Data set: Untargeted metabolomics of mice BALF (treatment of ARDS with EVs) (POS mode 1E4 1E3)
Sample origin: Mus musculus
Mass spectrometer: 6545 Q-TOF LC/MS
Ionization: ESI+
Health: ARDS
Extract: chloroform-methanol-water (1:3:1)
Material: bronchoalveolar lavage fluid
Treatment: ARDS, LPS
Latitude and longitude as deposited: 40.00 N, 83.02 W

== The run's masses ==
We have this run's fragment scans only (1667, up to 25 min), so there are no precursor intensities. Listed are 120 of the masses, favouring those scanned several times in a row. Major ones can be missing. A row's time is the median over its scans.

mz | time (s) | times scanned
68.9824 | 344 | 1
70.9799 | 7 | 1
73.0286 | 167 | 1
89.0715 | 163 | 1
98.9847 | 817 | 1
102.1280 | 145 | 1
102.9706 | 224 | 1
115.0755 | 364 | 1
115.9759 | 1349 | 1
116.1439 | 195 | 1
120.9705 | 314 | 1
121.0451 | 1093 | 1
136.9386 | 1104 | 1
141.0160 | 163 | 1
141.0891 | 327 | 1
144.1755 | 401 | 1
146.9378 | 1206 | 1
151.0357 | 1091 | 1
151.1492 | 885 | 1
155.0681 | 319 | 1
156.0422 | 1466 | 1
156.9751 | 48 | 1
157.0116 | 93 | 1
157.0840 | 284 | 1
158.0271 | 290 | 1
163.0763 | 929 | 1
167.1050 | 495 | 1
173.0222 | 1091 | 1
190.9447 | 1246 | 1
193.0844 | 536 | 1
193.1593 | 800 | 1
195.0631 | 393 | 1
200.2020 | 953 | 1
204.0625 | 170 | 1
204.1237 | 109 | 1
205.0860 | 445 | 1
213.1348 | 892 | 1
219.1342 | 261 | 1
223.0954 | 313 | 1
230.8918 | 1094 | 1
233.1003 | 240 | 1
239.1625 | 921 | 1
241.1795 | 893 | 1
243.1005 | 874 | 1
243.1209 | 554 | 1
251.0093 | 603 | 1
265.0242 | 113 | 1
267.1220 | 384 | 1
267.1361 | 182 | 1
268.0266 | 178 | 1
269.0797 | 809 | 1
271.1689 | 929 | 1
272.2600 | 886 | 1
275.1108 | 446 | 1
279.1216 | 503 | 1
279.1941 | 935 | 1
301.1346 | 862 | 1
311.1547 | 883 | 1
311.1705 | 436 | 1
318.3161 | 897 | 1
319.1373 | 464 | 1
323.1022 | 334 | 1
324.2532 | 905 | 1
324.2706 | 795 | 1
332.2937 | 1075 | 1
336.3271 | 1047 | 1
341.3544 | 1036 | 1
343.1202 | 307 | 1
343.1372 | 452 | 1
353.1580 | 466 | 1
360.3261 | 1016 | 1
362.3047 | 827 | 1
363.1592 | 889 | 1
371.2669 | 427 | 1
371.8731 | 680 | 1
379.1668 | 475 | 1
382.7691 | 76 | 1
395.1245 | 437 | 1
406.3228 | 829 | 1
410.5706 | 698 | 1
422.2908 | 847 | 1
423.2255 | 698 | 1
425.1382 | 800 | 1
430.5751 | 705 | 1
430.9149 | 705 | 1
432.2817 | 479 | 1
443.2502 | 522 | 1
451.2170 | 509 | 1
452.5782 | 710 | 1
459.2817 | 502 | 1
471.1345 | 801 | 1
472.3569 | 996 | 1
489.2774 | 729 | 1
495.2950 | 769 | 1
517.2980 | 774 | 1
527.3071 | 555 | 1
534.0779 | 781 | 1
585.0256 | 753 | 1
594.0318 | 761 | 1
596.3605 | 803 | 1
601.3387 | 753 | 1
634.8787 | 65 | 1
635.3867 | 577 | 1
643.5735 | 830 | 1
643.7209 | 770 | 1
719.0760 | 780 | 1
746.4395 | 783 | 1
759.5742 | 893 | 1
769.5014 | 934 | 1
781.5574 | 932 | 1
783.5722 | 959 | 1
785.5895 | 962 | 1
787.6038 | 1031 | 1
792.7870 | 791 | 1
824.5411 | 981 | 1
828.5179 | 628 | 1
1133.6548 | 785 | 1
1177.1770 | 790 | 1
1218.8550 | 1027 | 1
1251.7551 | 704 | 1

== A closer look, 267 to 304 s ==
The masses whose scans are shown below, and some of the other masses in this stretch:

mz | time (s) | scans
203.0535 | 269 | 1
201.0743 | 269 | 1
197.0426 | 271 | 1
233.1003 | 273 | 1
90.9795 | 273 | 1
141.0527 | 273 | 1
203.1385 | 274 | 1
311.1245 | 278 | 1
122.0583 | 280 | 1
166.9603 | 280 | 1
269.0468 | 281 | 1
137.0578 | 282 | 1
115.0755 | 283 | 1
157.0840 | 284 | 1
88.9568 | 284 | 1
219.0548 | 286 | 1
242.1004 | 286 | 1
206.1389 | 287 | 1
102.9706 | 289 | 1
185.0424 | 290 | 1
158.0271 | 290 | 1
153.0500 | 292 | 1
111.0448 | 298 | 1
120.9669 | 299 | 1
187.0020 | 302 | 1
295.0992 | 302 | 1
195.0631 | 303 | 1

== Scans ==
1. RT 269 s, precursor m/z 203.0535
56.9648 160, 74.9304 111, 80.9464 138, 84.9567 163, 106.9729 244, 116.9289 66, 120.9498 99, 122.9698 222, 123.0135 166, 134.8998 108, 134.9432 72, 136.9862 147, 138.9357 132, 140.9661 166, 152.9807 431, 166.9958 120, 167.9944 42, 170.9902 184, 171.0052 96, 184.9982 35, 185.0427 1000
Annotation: Ion formula C6H12NaO6+; adduct and structure open. A better scan would help confirm this. Much of the strong signal is not assigned to this ion.

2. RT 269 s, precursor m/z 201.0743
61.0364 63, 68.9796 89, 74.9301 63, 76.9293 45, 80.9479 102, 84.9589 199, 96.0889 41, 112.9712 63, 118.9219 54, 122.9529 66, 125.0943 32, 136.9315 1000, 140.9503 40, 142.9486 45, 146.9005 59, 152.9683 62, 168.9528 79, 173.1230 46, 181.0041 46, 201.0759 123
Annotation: Reads as inorganic or metal-containing ion.

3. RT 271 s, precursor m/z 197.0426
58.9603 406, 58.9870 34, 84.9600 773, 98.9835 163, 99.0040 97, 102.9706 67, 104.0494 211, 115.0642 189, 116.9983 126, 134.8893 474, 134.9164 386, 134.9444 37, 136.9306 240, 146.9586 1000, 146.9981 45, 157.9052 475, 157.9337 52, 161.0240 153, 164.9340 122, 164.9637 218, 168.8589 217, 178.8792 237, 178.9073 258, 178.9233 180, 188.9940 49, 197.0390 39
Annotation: Reads as inorganic or metal-containing ion.

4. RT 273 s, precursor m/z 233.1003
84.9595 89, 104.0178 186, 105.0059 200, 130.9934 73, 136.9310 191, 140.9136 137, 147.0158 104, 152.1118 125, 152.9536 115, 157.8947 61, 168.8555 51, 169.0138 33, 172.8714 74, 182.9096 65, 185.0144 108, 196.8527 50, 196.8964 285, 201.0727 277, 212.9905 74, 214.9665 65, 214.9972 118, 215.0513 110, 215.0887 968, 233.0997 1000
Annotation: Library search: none. Ranked ion formulas (unconfirmed): C14H17OS+, score 0.09. Losses from the precursor: H2O to 215.0887, CH4O to 201.0727.

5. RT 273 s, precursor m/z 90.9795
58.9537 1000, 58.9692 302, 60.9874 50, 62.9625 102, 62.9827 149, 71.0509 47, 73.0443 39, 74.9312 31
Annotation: Reads as inorganic or metal-containing ion.

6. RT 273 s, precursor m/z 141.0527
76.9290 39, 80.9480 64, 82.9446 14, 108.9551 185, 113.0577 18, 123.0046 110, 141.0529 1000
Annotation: Tentative composition C5H10NaO3+.

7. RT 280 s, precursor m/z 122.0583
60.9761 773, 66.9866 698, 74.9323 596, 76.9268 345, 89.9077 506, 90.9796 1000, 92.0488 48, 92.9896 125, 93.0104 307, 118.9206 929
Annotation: Tentative composition C5H9NNaO+. Another ion of the same compound would help confirm this. Much of the strong signal is not assigned to this ion.

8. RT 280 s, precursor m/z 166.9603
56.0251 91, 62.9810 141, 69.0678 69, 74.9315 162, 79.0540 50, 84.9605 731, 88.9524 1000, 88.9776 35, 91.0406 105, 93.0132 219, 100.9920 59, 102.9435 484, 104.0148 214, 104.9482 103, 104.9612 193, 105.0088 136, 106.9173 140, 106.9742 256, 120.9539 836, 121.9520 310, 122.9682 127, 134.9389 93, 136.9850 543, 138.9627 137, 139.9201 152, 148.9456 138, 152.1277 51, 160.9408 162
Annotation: Reads as inorganic or metal-containing ion.

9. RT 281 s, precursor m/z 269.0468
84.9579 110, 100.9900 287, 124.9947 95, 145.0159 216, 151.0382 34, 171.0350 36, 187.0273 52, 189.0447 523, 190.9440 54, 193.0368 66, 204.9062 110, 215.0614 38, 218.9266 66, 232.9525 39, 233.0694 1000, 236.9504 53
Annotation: Reads as metal adduct ion.

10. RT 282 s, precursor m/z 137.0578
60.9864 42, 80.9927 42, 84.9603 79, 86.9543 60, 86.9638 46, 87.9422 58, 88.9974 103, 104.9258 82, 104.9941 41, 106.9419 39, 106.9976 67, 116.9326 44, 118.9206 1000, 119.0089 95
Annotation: Ion formula C6H10NaO2+; adduct and structure open. Another ion of the same compound would help confirm this. Much of the strong signal is not assigned to this ion.

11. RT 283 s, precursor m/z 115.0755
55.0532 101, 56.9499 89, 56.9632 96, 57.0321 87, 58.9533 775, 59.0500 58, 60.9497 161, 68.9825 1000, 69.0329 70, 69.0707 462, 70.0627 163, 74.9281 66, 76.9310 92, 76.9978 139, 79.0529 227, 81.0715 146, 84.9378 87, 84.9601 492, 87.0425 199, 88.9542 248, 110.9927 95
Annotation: C6H11O2+; most likely C6H10O2 as [M+H]+. No structure assigned. Much of the strong signal is not assigned to this ion.

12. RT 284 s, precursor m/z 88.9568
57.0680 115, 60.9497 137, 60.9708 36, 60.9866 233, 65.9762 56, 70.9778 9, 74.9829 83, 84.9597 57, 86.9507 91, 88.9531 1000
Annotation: Reads as inorganic or metal-containing ion.

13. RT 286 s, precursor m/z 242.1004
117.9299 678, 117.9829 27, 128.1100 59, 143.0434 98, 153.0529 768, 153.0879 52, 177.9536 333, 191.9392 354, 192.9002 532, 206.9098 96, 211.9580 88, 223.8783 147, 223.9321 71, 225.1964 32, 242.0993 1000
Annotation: Tentative composition C9H17NNaO5+. A better scan would help confirm this. Much of the strong signal is not assigned to this ion.

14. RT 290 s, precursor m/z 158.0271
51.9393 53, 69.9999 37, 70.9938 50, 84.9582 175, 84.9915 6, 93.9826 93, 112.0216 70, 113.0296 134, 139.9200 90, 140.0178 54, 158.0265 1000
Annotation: C6H8NO2S+; most likely C6H7NO2S as [M+H]+. No structure assigned.

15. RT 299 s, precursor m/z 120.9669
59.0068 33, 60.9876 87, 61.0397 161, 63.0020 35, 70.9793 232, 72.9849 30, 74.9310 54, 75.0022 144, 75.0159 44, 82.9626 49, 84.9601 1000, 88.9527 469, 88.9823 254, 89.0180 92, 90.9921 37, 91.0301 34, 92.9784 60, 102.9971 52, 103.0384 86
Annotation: Reads as inorganic or metal-containing ion.

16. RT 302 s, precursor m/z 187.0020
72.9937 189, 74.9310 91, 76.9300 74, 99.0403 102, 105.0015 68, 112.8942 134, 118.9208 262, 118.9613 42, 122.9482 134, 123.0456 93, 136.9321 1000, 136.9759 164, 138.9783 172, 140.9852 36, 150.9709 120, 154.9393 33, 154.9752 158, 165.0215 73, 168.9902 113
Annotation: Reads as inorganic or metal-containing ion.

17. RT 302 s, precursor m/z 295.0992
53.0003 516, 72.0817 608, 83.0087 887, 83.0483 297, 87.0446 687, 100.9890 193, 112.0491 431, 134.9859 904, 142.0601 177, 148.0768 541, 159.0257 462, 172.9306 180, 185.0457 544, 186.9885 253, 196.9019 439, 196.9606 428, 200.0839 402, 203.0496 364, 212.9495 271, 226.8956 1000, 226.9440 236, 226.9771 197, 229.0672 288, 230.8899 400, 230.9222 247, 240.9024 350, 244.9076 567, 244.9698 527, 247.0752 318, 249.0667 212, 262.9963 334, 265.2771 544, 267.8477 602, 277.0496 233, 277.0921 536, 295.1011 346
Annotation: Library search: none. No confident formula.

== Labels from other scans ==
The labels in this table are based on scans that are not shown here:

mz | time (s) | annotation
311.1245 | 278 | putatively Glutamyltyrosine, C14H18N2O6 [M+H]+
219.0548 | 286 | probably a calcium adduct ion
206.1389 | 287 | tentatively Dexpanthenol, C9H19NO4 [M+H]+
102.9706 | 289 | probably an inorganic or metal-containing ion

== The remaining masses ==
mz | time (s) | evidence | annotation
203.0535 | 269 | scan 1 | probably C6H12NaO6+ (the spectrum may be mixed)
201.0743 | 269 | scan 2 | probably an inorganic or metal-containing ion
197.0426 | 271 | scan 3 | probably an inorganic or metal-containing ion
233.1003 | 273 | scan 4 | unlabelled
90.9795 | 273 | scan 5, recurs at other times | probably an inorganic or metal-containing ion (perhaps background, or a peak's tail)
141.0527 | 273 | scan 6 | tentatively C5H10NaO3+
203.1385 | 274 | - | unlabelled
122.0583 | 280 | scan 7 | tentatively C5H9NNaO+ (the spectrum may be mixed)
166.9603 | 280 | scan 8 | probably an inorganic or metal-containing ion
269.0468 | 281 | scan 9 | probably a metal adduct ion
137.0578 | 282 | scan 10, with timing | probably [M+Na]+ of the molecule that gives 115.0755 (C6H10O2)
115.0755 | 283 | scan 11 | probably C6H10O2 [M+H]+ (the spectrum may be mixed)
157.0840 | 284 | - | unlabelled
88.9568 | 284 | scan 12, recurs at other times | probably an inorganic or metal-containing ion (perhaps background, or a peak's tail)
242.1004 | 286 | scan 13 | tentatively C9H17NNaO5+ (the spectrum may be mixed)
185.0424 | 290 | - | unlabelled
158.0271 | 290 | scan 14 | probably C6H7NO2S [M+H]+
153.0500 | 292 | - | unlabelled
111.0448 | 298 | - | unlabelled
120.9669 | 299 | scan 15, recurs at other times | probably an inorganic or metal-containing ion (perhaps background, or a peak's tail)
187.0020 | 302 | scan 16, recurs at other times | probably an inorganic or metal-containing ion (perhaps background, or a peak's tail)
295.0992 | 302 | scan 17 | unlabelled
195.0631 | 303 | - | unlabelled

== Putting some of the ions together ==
- At 283 s, 2 masses probably come from one molecule, C6H10O2: 115.0755 [M+H]+ and 137.0578 [M+Na]+.